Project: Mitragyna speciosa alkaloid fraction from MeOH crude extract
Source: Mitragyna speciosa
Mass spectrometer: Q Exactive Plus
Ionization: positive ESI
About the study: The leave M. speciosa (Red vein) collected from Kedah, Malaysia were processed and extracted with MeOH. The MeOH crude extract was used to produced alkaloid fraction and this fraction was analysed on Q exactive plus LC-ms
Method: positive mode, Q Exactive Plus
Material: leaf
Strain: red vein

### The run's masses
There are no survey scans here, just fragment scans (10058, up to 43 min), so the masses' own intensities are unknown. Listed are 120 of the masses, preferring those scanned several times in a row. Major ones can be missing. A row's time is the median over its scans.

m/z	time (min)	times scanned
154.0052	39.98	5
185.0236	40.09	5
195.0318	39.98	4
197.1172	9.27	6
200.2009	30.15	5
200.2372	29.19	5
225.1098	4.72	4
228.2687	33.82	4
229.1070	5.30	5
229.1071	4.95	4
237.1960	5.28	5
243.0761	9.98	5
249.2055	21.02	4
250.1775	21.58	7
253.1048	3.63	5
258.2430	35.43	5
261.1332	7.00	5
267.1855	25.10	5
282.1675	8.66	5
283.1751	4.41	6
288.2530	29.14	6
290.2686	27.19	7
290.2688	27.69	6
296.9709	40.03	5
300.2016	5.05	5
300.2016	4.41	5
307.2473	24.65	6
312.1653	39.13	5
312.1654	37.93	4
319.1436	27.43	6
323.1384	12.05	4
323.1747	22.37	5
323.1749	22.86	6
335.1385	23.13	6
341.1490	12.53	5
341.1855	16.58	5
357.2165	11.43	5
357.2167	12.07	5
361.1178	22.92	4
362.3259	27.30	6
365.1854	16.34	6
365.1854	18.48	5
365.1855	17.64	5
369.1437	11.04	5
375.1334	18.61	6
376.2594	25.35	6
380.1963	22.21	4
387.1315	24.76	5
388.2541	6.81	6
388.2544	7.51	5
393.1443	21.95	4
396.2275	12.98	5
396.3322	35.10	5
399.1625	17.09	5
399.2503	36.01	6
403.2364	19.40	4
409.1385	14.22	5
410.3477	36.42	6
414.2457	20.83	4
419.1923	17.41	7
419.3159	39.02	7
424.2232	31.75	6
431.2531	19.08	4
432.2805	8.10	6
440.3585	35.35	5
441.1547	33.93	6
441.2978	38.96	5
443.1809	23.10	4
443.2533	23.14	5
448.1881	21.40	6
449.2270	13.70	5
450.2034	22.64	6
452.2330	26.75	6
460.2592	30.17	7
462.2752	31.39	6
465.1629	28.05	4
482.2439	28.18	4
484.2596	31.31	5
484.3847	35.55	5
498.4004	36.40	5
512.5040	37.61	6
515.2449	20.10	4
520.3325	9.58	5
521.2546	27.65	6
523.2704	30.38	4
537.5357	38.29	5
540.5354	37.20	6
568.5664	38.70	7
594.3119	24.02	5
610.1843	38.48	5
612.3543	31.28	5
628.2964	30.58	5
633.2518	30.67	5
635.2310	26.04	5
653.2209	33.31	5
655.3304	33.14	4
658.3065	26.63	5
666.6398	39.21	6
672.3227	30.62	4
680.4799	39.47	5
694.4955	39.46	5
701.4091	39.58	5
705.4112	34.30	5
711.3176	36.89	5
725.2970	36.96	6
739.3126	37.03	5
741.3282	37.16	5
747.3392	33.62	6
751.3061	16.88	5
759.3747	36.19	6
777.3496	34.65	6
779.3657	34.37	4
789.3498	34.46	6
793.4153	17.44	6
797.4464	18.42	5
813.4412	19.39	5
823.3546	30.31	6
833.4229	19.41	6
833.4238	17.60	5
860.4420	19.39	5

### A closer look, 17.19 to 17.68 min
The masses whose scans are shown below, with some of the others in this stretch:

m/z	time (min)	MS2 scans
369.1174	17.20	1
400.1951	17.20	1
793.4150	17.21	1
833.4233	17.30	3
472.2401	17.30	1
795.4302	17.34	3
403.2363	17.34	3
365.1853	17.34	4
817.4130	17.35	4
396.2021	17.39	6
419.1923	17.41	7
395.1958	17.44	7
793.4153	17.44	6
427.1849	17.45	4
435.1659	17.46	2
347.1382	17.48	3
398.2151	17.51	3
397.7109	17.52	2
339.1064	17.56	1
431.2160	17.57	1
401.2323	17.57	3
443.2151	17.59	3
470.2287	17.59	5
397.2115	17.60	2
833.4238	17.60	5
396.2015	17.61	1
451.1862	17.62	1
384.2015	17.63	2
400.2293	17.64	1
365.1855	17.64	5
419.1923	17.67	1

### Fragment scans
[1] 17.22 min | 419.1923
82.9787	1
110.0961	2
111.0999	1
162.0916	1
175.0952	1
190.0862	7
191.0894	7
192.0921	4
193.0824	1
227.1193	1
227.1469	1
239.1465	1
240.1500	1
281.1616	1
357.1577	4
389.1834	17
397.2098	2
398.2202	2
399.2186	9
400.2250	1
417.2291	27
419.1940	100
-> The ion is C23H28N2NaO4+. Another ion of the same compound would help confirm this.

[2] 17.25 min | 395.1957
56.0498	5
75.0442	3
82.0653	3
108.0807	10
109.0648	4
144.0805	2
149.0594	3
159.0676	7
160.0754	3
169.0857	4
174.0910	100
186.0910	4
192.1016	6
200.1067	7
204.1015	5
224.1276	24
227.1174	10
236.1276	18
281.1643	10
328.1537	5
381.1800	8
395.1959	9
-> Likely formula C23H26N2O4 ([M+H]+, ion C23H27N2O4+).
Assigned peaks:
56.0498: C3H6N+
108.0807: C7H10N+
174.0910: C11H12NO+
192.1016: C11H14NO2+
200.1067: C13H14NO+
204.1015: C12H14NO2+
224.1276: C12H18NO3+
227.1174: C14H15N2O+
236.1276: C13H18NO3+
281.1643: C18H21N2O+
328.1537: C19H22NO4+ (loss of C4H5N)
381.1800: C22H25N2O4+ (loss of CH2)
395.1959: C23H27N2O4+ precursor

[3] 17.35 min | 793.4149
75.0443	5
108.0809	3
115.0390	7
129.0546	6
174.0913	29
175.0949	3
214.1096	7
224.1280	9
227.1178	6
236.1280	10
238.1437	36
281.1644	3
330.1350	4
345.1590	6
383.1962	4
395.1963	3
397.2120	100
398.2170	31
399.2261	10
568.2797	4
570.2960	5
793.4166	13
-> Tentative composition C46H57N4O8+.
Assigned peaks:
75.0443: C3H7O2+
115.0390: C5H7O3+
129.0546: C6H9O3+
174.0913: C11H12NO+
224.1280: C12H18NO3+
227.1178: C14H15N2O+
236.1280: C13H18NO3+
238.1437: C13H20NO3+
345.1590: C22H21N2O2+
383.1962: C22H27N2O4+
397.2120: C23H29N2O4+
570.2960: C34H40N3O5+
793.4166: C46H57N4O8+ precursor

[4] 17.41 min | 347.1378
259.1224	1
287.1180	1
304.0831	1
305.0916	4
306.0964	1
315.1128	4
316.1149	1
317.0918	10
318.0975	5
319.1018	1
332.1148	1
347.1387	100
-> Tentative composition C21H19N2O3+.
Assigned peaks:
259.1224: C18H15N2+ (loss of C3H4O3)
287.1180: C19H15N2O+ (loss of C2H4O2)
305.0916: C18H13N2O3+ (loss of C3H6)
315.1128: C20H15N2O2+ (loss of CH4O)
317.0918: C19H13N2O3+ (loss of C2H6)
347.1387: C21H19N2O3+ precursor

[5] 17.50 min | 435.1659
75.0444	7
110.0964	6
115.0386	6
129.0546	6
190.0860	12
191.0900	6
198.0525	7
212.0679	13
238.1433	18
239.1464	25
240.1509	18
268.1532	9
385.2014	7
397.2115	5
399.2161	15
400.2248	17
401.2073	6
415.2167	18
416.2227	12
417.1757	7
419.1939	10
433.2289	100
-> Small ions: 115.0386 C5H7O3+, 110.0964 C7H12N+, 75.0444 C3H7O2+.

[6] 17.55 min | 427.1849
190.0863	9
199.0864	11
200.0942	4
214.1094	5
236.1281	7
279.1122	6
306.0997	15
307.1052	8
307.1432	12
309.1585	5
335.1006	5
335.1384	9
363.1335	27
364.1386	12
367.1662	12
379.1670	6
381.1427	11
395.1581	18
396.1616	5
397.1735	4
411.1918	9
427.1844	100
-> Tentative formulas, best first: C23H27N2O6+, score 0.12. Mass differences fit CH2O to 397.1735, CH4O to 395.1581, C2H6O to 381.1427.

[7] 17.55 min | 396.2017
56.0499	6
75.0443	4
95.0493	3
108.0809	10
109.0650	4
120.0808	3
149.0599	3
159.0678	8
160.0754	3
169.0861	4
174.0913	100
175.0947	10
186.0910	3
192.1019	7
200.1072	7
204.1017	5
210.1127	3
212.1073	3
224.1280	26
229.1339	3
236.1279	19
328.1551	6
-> Tentative composition C23H27N2O4+. What was isolated is the M+1 isotope of that ion.

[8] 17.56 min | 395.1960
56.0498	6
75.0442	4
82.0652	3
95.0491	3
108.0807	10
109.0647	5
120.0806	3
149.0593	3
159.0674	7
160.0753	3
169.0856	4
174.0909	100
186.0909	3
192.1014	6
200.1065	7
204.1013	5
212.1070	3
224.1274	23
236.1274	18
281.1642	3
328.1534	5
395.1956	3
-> Likely formula C23H26N2O4 ([M+H]+, ion C23H27N2O4+).
Assigned peaks:
56.0498: C3H6N+
108.0807: C7H10N+
109.0647: C7H9O+
174.0909: C11H12NO+
192.1014: C11H14NO2+
200.1065: C13H14NO+
204.1013: C12H14NO2+
224.1274: C12H18NO3+
236.1274: C13H18NO3+
328.1534: C19H22NO4+ (loss of C4H5N)
395.1956: C23H27N2O4+ precursor

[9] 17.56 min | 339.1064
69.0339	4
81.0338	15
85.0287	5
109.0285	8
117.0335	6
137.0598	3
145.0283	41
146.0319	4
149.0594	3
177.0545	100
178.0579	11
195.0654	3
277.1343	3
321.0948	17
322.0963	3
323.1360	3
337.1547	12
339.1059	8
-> [M+H-H2O]+ of C16H20O9; a weak lead is HY-N2723, COc1cc(C=CC(=O)OCC2OC(O)C(O)C(O)C2O)ccc1O or something close to it. Likely class: Cinnamic acids and derivatives.
Assigned peaks:
69.0339: C4H5O+
81.0338: C5H5O+
85.0287: C4H5O2+
109.0285: C6H5O2+
117.0335: C8H5O+
145.0283: C9H5O2+
177.0545: C10H9O3+
339.1059: C16H19O8+ precursor
Ranked candidates for C16H20O9 [M+H-H2O]+:
HY-N2723, COc1cc(C=CC(=O)OCC2OC(O)C(O)C(O)C2O)ccc1O, p=0.19
Feruloyl Hexoside, COc1cc(C=CC(=O)OC2OC(CO)C(O)C(O)C2O)ccc1O, p=0.14
other, p=0.67

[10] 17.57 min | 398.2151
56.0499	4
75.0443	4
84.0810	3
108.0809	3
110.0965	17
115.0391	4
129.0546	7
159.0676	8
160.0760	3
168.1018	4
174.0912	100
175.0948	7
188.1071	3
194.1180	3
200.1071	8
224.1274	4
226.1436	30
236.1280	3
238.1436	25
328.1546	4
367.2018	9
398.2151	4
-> Tentative formulas, best first: C20H32NO7+, score 0.18. Small ions: 110.0965 C7H12N+.

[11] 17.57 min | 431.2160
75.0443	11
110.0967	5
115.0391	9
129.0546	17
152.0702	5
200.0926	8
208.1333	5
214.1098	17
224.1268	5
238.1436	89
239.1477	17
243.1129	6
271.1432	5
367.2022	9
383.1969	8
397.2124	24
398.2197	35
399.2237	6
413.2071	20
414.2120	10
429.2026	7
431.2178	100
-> [M+H]+ of C23H30N2O6; a weak lead is CCC1CN2CCC3(OO)C(=Nc4cccc(OC)c43)C2CC1C(=COC)C(=O)OC or something close to it. Likely class: Corynanthean-type alkaloids.
Assigned peaks:
75.0443: C3H7O2+
110.0967: C7H12N+
115.0391: C5H7O3+
129.0546: C6H9O3+
152.0702: C8H10NO2+
200.0926: C9H14NO4+
208.1333: C12H18NO2+
214.1098: C13H14N2O+•
238.1436: C13H20NO3+
243.1129: C14H15N2O2+
271.1432: C16H19N2O2+
367.2022: C22H27N2O3+ (loss of CH2O2 + H2O)
383.1969: C22H27N2O4+ (loss of CH4O2)
413.2071: C23H29N2O5+ (loss of H2O)
431.2178: C23H31N2O6+ precursor
Ranked candidates for C23H30N2O6 [M+H]+:
CCC1CN2CCC3(OO)C(=Nc4cccc(OC)c43)C2CC1C(=COC)C(=O)OC, p=0.17
other, p=0.83

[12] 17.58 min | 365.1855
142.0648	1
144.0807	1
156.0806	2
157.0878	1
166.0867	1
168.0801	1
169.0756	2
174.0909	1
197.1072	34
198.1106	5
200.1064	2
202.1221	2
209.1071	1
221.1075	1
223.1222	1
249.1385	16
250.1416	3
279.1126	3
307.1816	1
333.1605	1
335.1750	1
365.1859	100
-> Likely formula C22H24N2O3 ([M+H]+, ion C22H25N2O3+).
Assigned peaks:
156.0806: C11H10N+
169.0756: C11H9N2+
197.1072: C13H13N2+
200.1064: C13H14NO+
202.1221: C13H16NO+
249.1385: C17H17N2+
279.1126: C17H15N2O2+ (loss of C5H10O)
365.1859: C22H25N2O3+ precursor

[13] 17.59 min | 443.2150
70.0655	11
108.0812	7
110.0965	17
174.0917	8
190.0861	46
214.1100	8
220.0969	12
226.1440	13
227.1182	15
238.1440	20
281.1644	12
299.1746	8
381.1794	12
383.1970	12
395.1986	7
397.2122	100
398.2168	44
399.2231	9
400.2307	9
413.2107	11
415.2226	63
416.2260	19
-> Tentative formulas, best first: C24H31N2O6+, score 0.21. Mass differences fit C6H10O5 to 281.1644. Small ions: 110.0965 C7H12N+, 108.0812 C7H10N+, 70.0655 C4H8N+.

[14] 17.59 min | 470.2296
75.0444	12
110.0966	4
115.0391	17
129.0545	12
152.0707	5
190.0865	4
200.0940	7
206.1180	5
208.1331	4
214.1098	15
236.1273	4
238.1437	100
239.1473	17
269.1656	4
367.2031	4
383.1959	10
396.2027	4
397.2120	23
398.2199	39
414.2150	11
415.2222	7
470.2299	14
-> Tentative composition C25H32N3O6+.
Assigned peaks:
75.0444: C3H7O2+
115.0391: C5H7O3+
129.0545: C6H9O3+
152.0707: C8H10NO2+
190.0865: C11H12NO2+
206.1180: C12H16NO2+
208.1331: C12H18NO2+
214.1098: C13H14N2O+•
238.1437: C13H20NO3+
269.1656: C17H21N2O+
383.1959: C22H27N2O4+ (loss of C3H5NO2)
397.2120: C23H29N2O4+ (loss of C2H3NO2)
398.2199: C23H30N2O4+•
414.2150: C23H30N2O5+•
415.2222: C23H31N2O5+ (loss of C2HNO)
470.2299: C25H32N3O6+ precursor

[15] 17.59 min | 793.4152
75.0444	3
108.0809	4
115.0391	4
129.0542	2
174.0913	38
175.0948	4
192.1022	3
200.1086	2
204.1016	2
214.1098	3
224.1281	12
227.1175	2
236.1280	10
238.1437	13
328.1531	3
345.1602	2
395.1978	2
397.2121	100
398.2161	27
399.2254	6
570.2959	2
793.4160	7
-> Tentative composition C46H57N4O8+.
Assigned peaks:
108.0809: C7H10N+
174.0913: C11H12NO+
224.1281: C12H18NO3+
236.1280: C13H18NO3+
238.1437: C13H20NO3+
397.2121: C23H29N2O4+
793.4160: C46H57N4O8+ precursor

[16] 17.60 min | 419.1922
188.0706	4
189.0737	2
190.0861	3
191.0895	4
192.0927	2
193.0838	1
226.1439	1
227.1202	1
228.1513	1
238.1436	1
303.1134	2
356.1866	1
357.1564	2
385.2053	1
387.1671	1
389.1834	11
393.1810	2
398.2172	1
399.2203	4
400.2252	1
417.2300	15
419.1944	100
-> Tentative composition C23H28N2NaO4+. Another ion of the same compound would help confirm this.

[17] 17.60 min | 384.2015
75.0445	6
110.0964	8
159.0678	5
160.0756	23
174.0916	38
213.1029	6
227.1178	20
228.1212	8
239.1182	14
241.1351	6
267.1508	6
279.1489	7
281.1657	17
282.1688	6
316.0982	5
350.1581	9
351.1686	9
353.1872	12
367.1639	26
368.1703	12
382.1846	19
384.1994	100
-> Likely formula C22H26N2O4 ([M+H]+, ion C22H27N2O4+). What was isolated is the M+1 isotope of that ion.

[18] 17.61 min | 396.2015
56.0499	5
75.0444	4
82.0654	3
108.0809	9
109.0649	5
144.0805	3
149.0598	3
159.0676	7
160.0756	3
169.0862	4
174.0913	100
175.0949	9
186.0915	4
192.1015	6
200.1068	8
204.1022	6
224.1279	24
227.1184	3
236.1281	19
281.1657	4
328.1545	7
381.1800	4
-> Tentative composition C23H27N2O4+. What was isolated is the M+1 isotope of that ion.

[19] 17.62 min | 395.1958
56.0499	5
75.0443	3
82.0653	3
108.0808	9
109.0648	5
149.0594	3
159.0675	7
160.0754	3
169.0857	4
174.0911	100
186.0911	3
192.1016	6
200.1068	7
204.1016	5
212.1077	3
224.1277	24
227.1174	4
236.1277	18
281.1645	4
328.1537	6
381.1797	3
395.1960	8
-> Likely formula C23H26N2O4 ([M+H]+, ion C23H27N2O4+).
Assigned peaks:
56.0499: C3H6N+
108.0808: C7H10N+
109.0648: C7H9O+
169.0857: C9H13O3+
174.0911: C11H12NO+
192.1016: C11H14NO2+
200.1068: C13H14NO+
204.1016: C12H14NO2+
224.1277: C12H18NO3+
236.1277: C13H18NO3+
281.1645: C18H21N2O+
328.1537: C19H22NO4+ (loss of C4H5N)
395.1960: C23H27N2O4+ precursor

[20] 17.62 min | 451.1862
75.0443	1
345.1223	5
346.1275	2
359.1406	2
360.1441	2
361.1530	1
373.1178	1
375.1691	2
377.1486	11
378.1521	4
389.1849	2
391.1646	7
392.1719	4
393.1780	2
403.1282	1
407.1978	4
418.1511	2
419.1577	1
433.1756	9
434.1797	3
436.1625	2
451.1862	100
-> Tentative composition C25H27N2O6+.
Assigned peaks:
75.0443: C3H7O2+
345.1223: C21H17N2O3+
359.1406: C22H19N2O3+ (loss of C3H8O3)
360.1441: C19H22NO6+ (loss of C6H5N)
361.1530: C22H21N2O3+ (loss of C3H6O3)
373.1178: C22H17N2O4+
375.1691: C23H23N2O3+ (loss of C2H4O3)
377.1486: C22H21N2O4+ (loss of C3H6O2)
389.1849: C24H25N2O3+ (loss of CH2O3)
391.1646: C23H23N2O4+ (loss of C2H4O2)
392.1719: C23H24N2O4+•
403.1282: C23H19N2O5+
407.1978: C24H27N2O4+ (loss of CO2)
418.1511: C24H22N2O5+•
433.1756: C25H25N2O5+ (loss of H2O)
436.1625: C24H24N2O6+•
451.1862: C25H27N2O6+ precursor

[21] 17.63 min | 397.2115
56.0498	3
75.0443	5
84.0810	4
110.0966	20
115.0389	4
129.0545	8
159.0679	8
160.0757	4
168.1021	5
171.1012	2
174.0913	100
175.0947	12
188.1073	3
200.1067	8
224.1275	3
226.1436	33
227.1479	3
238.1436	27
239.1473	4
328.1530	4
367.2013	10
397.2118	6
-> The ion is C23H29N2O4+. May be an in-source fragment.
Assigned peaks:
75.0443: C3H7O2+
84.0810: C5H10N+
110.0966: C7H12N+
129.0545: C6H9O3+
168.1021: C9H14NO2+
174.0913: C11H12NO+
200.1067: C13H14NO+
226.1436: C12H20NO3+
238.1436: C13H20NO3+
367.2013: C22H27N2O3+ (loss of CH2O)
397.2118: C23H29N2O4+ precursor

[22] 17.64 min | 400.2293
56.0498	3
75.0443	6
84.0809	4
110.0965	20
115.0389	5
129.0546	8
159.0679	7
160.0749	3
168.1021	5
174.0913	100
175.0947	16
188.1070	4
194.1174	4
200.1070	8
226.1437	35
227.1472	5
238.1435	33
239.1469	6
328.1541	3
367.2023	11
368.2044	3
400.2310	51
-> [M+H]+ of C23H30N2O4; a weak lead is Mitragynine, CCC1CN2CCc3c([nH]c4cccc(OC)c34)C2CC1C(=COC)C(=O)OC or something close to it. What was isolated is the M+1 isotope of that ion.

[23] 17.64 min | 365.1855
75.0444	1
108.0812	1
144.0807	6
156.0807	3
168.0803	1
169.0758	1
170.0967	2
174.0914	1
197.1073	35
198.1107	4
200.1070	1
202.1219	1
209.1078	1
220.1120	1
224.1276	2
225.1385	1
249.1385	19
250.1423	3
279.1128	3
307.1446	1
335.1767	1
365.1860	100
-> Likely formula C22H24N2O3 ([M+H]+, ion C22H25N2O3+).
Assigned peaks:
108.0812: C7H10N+
144.0807: C10H10N+
156.0807: C11H10N+
170.0967: C12H12N+
197.1073: C13H13N2+
209.1078: C14H13N2+
224.1276: C12H18NO3+
225.1385: C15H17N2+
249.1385: C17H17N2+
279.1128: C17H15N2O2+ (loss of C5H10O)
365.1860: C22H25N2O3+ precursor

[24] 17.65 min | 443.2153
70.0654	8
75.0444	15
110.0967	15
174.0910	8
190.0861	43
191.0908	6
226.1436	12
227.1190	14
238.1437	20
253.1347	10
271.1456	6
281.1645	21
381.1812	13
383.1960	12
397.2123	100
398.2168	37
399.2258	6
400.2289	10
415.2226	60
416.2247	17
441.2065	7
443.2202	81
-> Tentative formulas, best first: C24H31N2O6+, score 0.19. Mass differences fit CO to 415.2226, C2H4O2 to 383.1960, C6H10O5 to 281.1645. Small ions: 110.0967 C7H12N+, 75.0444 C3H7O2+, 70.0654 C4H8N+.

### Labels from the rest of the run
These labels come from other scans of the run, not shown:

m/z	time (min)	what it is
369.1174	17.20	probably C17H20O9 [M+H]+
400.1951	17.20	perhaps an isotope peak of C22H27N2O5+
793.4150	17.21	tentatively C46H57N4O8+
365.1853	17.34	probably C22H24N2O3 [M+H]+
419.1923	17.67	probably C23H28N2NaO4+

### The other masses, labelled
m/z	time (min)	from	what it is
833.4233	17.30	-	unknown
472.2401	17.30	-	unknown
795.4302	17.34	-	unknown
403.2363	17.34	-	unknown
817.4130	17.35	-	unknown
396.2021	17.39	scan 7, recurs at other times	perhaps an isotope peak of C23H27N2O4+ (perhaps background, or a peak's tail)
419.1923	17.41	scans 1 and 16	probably C23H28N2NaO4+
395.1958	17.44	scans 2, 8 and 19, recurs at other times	probably C23H26N2O4 [M+H]+ (perhaps background, or a peak's tail)
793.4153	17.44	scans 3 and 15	tentatively C46H57N4O8+
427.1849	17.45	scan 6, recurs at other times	unknown (perhaps background, or a peak's tail)
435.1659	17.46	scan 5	unknown
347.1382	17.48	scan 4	tentatively C21H19N2O3+
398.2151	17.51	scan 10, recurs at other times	unknown (perhaps background, or a peak's tail)
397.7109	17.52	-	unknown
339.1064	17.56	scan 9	tentatively HY-N2723 or an isomer, C16H20O9 [M+H-H2O]+
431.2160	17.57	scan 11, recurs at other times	tentatively CCC1CN2CCC3(OO)C(=Nc4cccc(OC)c43)C2CC1C(=COC)C(=O)OC or an isomer, C23H30N2O6 [M+H]+ (perhaps background, or a peak's tail)
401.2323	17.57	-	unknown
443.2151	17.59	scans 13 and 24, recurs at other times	unknown (perhaps background, or a peak's tail)
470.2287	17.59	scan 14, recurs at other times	tentatively C25H32N3O6+ (perhaps background, or a peak's tail)
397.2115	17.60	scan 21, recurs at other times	C23H29N2O4+ (perhaps background, or a peak's tail)
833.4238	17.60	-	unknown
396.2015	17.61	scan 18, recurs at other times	perhaps an isotope peak of C23H27N2O4+ (perhaps background, or a peak's tail)
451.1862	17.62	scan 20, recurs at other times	tentatively C25H27N2O6+ (perhaps background, or a peak's tail)
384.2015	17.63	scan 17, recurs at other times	perhaps an isotope peak of C22H27N2O4+ (perhaps background, or a peak's tail)
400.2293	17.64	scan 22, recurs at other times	perhaps an isotope peak of C23H31N2O4+ (perhaps background, or a peak's tail)
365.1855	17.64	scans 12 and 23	probably C22H24N2O3 [M+H]+